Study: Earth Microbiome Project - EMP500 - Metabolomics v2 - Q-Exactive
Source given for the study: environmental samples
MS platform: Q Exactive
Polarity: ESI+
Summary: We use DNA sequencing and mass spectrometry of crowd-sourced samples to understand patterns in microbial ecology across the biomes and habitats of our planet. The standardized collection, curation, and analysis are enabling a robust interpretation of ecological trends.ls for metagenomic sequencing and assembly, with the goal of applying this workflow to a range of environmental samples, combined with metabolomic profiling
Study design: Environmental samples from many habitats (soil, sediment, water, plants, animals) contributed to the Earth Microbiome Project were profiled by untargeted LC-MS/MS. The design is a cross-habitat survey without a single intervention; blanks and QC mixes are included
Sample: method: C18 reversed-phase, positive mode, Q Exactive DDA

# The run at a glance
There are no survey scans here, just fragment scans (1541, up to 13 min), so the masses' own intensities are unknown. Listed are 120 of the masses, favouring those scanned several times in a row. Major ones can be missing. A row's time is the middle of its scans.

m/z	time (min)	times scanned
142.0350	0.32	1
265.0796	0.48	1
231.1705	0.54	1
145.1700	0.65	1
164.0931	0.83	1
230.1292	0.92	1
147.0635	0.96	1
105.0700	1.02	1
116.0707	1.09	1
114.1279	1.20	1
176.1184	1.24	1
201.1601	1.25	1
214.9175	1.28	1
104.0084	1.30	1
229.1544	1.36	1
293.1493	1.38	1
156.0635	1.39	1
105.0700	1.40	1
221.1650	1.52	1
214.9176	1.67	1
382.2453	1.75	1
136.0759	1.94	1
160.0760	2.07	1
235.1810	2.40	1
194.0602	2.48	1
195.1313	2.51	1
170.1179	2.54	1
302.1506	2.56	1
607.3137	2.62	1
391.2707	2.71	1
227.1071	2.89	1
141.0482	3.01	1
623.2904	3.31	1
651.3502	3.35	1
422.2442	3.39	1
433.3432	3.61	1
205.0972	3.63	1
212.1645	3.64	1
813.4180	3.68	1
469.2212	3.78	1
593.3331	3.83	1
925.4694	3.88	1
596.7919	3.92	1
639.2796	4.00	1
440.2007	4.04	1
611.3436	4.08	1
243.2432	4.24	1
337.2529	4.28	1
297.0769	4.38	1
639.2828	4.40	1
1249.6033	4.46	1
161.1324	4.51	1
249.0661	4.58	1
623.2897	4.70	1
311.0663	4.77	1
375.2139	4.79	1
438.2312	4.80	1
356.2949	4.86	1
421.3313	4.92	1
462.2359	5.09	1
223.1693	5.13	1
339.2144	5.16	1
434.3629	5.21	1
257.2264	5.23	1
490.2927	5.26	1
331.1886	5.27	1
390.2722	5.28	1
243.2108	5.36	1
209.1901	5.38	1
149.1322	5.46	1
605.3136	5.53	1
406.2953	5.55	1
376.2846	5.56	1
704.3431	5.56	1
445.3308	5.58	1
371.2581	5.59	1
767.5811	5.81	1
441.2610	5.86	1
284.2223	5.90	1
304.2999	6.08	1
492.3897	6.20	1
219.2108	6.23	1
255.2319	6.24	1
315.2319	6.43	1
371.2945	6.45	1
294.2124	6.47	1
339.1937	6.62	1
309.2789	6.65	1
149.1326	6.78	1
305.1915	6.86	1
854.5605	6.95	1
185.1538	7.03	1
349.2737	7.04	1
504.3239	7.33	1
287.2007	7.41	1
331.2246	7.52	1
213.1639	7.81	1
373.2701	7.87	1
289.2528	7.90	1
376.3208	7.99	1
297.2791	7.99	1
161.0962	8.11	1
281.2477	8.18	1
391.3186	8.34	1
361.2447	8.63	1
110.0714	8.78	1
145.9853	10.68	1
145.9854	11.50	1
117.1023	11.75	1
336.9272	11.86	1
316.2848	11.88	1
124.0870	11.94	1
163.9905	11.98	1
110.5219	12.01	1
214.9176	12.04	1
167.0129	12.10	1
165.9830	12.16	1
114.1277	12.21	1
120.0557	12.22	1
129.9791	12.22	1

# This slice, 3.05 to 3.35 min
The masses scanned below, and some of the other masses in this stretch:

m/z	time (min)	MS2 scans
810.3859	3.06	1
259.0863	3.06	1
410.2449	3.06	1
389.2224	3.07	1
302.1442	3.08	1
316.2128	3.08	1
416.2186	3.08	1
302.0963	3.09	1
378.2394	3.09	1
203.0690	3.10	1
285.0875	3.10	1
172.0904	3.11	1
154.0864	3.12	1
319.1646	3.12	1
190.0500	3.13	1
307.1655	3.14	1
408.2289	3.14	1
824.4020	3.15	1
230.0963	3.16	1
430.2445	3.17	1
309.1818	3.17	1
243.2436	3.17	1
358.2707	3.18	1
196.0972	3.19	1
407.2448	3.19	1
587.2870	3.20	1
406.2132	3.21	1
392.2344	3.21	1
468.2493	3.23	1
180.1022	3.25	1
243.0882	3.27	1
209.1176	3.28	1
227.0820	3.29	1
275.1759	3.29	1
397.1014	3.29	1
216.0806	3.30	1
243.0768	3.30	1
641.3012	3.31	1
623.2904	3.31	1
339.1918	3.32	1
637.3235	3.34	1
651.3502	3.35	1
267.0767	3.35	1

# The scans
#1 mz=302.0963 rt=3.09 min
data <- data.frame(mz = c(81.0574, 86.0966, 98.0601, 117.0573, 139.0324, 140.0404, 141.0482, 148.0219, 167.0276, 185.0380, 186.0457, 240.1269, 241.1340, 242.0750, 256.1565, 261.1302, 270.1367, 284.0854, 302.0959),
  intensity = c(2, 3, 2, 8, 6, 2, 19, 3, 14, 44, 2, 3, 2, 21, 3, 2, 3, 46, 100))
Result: Neutral losses: H2O to 284.0854, C2H4O2 to 242.0750. Ranked ion formulas (unconfirmed): C15H16N3O2S+ 0.81. Top candidate: [M+H]+ of C15H15N3O2S. If C15H16N3O2S+: assigned ions: 284.0854 C15H14N3OS+, 242.0750 C13H12N3S+, 185.0380 C7H9N2O2S+.

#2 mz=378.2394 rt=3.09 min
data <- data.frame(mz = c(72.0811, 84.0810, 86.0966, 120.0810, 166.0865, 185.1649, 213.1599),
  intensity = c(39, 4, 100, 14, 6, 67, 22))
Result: Assigned ions: 185.1649 C10H21N2O+, 86.0966 C5H12N+. Likely formula C20H31N3O4 ([M+H]+, ion C20H32N3O4+). Estimated probability 1.00. Class: Polypeptides.
Ranked candidates for C20H31N3O4 [M+H]+: Ile-Val-Phe, CCC(C)C(N)C(=O)NC(C(=O)NC(Cc1ccccc1)C(=O)O)C(C)C: 0.44; Leu-Val-Phe, CC(C)CC(N)C(=O)NC(C(=O)NC(Cc1ccccc1)C(=O)O)C(C)C: 0.04; Val-Ile-Phe, CCC(C)C(NC(=O)C(N)C(C)C)C(=O)NC(Cc1ccccc1)C(=O)O: 0.03; none of these: 0.49

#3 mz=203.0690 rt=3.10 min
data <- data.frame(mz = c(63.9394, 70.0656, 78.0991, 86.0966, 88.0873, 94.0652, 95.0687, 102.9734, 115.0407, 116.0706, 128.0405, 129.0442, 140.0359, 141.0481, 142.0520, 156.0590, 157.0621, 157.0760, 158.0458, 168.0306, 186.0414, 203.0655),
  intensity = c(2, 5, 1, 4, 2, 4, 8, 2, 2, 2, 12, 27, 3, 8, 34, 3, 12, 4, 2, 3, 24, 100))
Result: Neutral losses: NH3 to 186.0414. Small ions: 158.0458 C7H4N5+, 157.0760 C10H9N2+, 94.0652 C6H8N+, 86.0966 C5H12N+, 70.0656 C4H8N+.

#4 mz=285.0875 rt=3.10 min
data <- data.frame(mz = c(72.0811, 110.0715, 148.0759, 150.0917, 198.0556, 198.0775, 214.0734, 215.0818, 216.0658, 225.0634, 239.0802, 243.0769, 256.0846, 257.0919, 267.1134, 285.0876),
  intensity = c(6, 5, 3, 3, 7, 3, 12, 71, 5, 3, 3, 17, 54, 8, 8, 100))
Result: Assigned ions: 257.0919 C14H13N2O3+, 243.0769 C13H11N2O3+, 215.0818 C12H11N2O2+, 198.0556 C12H8NO2+. Ion C15H13N2O4+; neutral C15H12N2O4, RDBE 11; structure open.

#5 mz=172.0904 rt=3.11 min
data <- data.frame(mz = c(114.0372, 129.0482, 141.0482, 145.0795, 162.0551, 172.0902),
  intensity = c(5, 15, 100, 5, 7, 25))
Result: Neutral losses: CH5N to 141.0482. Assigned ions: 141.0482 C6H9N2S+, 129.0482 C5H9N2S+. Likely formula C7H13N3S ([M+H]+, ion C7H14N3S+). Estimated probability 0.81.

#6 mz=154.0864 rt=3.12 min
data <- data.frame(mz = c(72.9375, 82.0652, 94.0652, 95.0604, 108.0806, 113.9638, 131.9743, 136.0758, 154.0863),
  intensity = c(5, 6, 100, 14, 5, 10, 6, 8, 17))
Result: Peaks explained: 136.0758 C8H10NO+, 94.0652 C6H8N+, 82.0652 C5H8N+. Likely formula C8H11NO2 ([M+H]+, ion C8H12NO2+). Estimated probability 0.98.

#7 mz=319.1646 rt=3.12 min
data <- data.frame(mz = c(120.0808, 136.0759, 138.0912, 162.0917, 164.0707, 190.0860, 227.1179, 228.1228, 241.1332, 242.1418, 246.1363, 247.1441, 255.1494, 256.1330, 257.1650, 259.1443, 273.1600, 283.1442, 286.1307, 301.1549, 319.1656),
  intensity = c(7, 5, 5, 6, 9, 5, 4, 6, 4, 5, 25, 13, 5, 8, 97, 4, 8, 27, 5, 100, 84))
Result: Fragment formulas: 301.1549 C17H21N2O3+, 283.1442 C17H19N2O2+, 257.1650 C16H21N2O+. Likely formula C17H22N2O4 ([M+H]+, ion C17H23N2O4+). Estimated probability 0.87.

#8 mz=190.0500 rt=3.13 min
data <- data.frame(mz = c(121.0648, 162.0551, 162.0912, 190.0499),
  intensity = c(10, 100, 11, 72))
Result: Neutral losses: CO to 162.0551. Tentatively Kynurenic acid, O=C(O)c1cc(=O)c2ccccc2[nH]1 (C10H7NO3, [M+H]+). Estimated probability 0.53. Class: Quinolines and derivatives.
Ranked candidates for C10H7NO3 [M+H]+: Kynurenic acid, O=C(O)c1cc(=O)c2ccccc2[nH]1: 0.53; 8-hydroxy-2-quinolinecarboxylic acid, O=C(O)c1ccc2cccc(O)c2n1: 0.07; none of these: 0.40

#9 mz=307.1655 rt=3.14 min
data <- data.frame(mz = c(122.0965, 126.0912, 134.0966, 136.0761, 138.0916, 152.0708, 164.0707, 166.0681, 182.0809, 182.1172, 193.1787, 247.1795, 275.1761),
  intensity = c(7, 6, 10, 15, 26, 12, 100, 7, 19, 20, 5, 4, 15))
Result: Peaks explained: 182.1172 C10H16NO2+, 182.0809 C9H12NO3+, 164.0707 C9H10NO2+, 152.0708 C8H10NO2+, 138.0916 C8H12NO+, 136.0761 C8H10NO+. Composition C16H23N2O4+; not identified further. Estimated probability 0.99.

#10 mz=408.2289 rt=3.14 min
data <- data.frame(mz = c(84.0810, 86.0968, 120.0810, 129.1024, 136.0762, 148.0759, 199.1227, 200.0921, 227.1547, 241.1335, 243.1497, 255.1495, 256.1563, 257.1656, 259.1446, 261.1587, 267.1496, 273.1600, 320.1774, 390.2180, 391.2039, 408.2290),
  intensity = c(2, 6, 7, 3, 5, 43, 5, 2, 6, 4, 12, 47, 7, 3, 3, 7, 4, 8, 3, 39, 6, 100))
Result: Fragments: 390.2180 C24H28N3O2+, 273.1600 C16H21N2O2+, 255.1495 C16H19N2O+, 243.1497 C15H19N2O+, 148.0759 C9H10NO+, 120.0810 C8H10N+. Likely formula C24H29N3O3 ([M+H]+, ion C24H30N3O3+). Estimated probability 0.78.

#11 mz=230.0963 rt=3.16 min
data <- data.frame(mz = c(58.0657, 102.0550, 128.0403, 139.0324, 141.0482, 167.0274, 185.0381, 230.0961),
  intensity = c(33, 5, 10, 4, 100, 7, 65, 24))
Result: Fragments: 185.0381 C7H9N2O2S+, 141.0482 C6H9N2S+. Composition C9H16N3O2S+; not identified further. Estimated probability 1.00.

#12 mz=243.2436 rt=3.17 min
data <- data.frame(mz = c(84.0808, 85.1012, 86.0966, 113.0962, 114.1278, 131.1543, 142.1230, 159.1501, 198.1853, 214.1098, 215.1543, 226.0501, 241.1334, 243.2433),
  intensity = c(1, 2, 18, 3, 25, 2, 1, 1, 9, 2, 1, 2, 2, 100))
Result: Fragment formulas: 198.1853 C12H24NO+, 114.1278 C7H16N+, 113.0962 C7H13O+, 86.0966 C5H12N+. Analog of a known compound (CCCCCCC(=O)NCCCCCNC(C)=O); mass difference -13.9793, +H2 -O. Ion C14H31N2O+, neutral C14H30N2O. The link is tentative.

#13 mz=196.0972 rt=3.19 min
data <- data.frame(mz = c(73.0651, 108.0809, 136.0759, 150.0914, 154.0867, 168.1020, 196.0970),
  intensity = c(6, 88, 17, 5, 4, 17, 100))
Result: Likely formula C10H13NO3 ([M+H]+, ion C10H14NO3+). Estimated probability 0.91.
Ranked candidates for C10H13NO3 [M+H]+: 3-(5-formyl-2,4-dimethyl-1H-pyrrol-3-yl)propanoic acid, Cc1[nH]c(C=O)c(C)c1CCC(=O)O: 0.47; 3-(2-formyl-4,5-dimethyl-1H-pyrrol-3-yl)propanoic acid, Cc1[nH]c(C=O)c(CCC(=O)O)c1C: 0.04; 3-(4-ethyl-5-formyl-1H-pyrrol-3-yl)propanoic acid, CCc1c(CCC(=O)O)c[nH]c1C=O: 0.03; 3-(3-formyl-2,4-dimethylpyrrol-1-yl)propanoic acid, Cc1cn(CCC(=O)O)c(C)c1C=O: 0.03; none of these: 0.43

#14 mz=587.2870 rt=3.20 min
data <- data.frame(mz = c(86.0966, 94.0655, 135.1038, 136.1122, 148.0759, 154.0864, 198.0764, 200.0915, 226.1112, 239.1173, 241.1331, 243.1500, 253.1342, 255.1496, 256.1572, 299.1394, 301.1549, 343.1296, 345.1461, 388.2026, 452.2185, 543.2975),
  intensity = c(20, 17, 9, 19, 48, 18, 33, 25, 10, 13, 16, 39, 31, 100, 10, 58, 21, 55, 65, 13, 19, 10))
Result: Likely formula C33H38N4O6 ([M+H]+, ion C33H39N4O6+). Estimated probability 0.92. Class: Tetrapyrroles and derivatives.

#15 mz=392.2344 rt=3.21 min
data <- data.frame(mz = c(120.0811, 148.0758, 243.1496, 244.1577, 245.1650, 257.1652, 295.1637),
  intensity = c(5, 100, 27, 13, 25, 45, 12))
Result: Ranked ion formulas (unconfirmed): C24H30N3O2+ 0.10.

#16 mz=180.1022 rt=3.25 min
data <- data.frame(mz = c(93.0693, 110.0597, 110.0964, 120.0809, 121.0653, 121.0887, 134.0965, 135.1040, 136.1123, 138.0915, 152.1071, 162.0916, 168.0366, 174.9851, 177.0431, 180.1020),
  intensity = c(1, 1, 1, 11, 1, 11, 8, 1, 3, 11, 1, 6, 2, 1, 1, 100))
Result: Assigned product ions: 162.0916 C10H12NO+, 138.0915 C8H12NO+, 134.0965 C9H12N+, 120.0809 C8H10N+. Composition C10H14NO2+; not identified further. Estimated probability 0.99.

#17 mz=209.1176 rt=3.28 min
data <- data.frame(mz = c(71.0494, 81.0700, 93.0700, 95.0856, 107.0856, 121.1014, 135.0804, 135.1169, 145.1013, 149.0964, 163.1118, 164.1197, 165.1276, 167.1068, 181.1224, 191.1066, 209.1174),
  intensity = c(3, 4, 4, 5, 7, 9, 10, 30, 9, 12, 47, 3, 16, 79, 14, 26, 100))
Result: Assigned ions: 167.1068 C10H15O2+, 163.1118 C11H15O+, 135.1169 C10H15+. Composition C12H17O3+; not identified further. Estimated probability 0.99.

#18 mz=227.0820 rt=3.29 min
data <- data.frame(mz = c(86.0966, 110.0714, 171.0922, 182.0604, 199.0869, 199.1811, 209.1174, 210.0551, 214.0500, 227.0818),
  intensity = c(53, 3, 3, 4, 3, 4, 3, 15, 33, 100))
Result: Neutral losses: NH3 to 210.0551. Tentative composition C13H11N2O2+. This scan alone may not settle the call.

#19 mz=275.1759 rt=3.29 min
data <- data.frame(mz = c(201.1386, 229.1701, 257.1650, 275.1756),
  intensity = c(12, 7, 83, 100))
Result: Fragments: 257.1650 C16H21N2O+, 229.1701 C15H21N2+, 201.1386 C13H17N2+. Likely formula C16H22N2O2 ([M+H]+, ion C16H23N2O2+). Estimated probability 0.91.
Ranked candidates for C16H22N2O2 [M+H]+: CC(C)(Cc1nc2ccc(C(C)(C)C)cc2[nH]1)C(=O)O: 0.30; CC(C)c1ccc2c(c1)nc(CC(C)(C)C(=O)O)n2C: 0.03; none of these: 0.67

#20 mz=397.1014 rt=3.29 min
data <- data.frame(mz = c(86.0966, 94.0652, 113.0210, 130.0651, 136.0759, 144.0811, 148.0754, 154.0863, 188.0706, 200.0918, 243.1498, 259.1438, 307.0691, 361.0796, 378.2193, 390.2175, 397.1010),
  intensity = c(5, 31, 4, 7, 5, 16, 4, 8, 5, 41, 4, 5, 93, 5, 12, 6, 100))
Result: Small ions: 154.0863 C8H12NO2+, 144.0811 C10H10N+, 136.0759 C8H10NO+, 130.0651 C9H8N+, 94.0652 C6H8N+. Ranked ion formulas (unconfirmed): C13H22N2O10P+ 0.12.

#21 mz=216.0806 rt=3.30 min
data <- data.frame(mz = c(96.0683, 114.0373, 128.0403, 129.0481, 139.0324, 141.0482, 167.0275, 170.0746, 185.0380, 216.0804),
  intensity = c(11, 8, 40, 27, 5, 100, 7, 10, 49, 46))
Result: Neutral losses: CH5N to 185.0380, C2H5NO2 to 141.0482. Assigned product ions: 185.0380 C7H9N2O2S+, 170.0746 C7H12N3S+, 141.0482 C6H9N2S+, 129.0481 C5H9N2S+. Tentatively Ovothiol B, CNC(Cc1c(S)ncn1C)C(=O)O (C8H13N3O2S, [M+H]+). Estimated probability 0.56. Class: Carboxylic acids and derivatives.
Ranked candidates for C8H13N3O2S [M+H]+: Ovothiol B, CNC(Cc1c(S)ncn1C)C(=O)O: 0.56; none of these: 0.44

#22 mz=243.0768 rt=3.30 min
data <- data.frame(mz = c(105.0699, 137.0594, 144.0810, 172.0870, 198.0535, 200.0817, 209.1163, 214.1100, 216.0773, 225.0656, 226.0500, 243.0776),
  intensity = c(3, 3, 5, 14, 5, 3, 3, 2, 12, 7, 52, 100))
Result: Neutral losses: NH3 to 226.0500, H2O to 225.0656. Likely formula C13H10N2O3 ([M+H]+, ion C13H11N2O3+). This scan alone may not settle the call. Estimated probability 0.88.

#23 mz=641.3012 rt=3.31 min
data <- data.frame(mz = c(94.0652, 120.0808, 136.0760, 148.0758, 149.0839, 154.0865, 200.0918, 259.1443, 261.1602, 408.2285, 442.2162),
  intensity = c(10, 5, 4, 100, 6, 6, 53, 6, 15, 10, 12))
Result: Small ions: 154.0865 C8H12NO2+, 94.0652 C6H8N+.

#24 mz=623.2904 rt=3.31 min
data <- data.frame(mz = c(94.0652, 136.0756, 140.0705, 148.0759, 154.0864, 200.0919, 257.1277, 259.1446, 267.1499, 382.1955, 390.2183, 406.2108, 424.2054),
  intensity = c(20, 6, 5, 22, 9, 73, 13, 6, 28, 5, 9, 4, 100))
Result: Small ions: 154.0864 C8H12NO2+, 136.0756 C8H10NO+, 94.0652 C6H8N+.

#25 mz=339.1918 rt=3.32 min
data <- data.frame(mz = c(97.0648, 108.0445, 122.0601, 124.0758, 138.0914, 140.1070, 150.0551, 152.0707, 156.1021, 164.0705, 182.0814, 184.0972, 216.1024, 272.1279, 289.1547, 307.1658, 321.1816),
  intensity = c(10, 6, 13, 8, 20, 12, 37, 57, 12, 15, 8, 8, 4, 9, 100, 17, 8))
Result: Tentative composition C17H27N2O5+. Another ion of the same compound would help confirm this. Estimated probability 0.64.

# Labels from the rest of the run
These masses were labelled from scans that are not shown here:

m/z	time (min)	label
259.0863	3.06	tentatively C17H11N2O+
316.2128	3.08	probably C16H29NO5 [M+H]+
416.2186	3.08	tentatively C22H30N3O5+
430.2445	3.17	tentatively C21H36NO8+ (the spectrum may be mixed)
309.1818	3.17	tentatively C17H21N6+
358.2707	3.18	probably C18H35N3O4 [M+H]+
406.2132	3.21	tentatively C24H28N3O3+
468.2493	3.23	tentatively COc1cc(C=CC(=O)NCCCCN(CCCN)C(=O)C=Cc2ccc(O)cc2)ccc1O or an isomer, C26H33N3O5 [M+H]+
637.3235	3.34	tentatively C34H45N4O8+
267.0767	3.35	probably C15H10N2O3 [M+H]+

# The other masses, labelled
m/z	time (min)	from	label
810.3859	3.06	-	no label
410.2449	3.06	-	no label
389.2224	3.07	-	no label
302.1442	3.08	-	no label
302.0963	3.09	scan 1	no label
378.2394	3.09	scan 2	probably C20H31N3O4 [M+H]+
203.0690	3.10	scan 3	no label
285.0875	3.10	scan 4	C15H13N2O4+
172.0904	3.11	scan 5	probably C7H13N3S [M+H]+
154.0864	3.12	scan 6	probably C8H11NO2 [M+H]+
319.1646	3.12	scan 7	probably C17H22N2O4 [M+H]+
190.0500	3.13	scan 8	tentatively Kynurenic acid, C10H7NO3 [M+H]+
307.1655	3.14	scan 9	C16H23N2O4+
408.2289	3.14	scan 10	probably C24H29N3O3 [M+H]+
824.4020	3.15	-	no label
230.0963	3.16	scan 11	C9H16N3O2S+
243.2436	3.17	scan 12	C14H31N2O+
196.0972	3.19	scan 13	probably C10H13NO3 [M+H]+
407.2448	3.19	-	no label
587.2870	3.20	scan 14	probably C33H38N4O6 [M+H]+
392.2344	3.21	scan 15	no label
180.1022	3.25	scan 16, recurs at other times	C10H14NO2+ (perhaps background, or a peak's tail)
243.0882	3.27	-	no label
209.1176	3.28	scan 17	C12H17O3+
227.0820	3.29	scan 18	tentatively C13H11N2O2+
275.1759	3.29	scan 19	probably C16H22N2O2 [M+H]+
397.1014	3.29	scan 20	no label
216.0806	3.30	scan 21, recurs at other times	tentatively Ovothiol B, C8H13N3O2S [M+H]+ (perhaps background, or a peak's tail)
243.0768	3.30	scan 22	probably C13H10N2O3 [M+H]+
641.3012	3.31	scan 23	no label
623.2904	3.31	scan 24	no label
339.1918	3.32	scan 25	tentatively C17H27N2O5+
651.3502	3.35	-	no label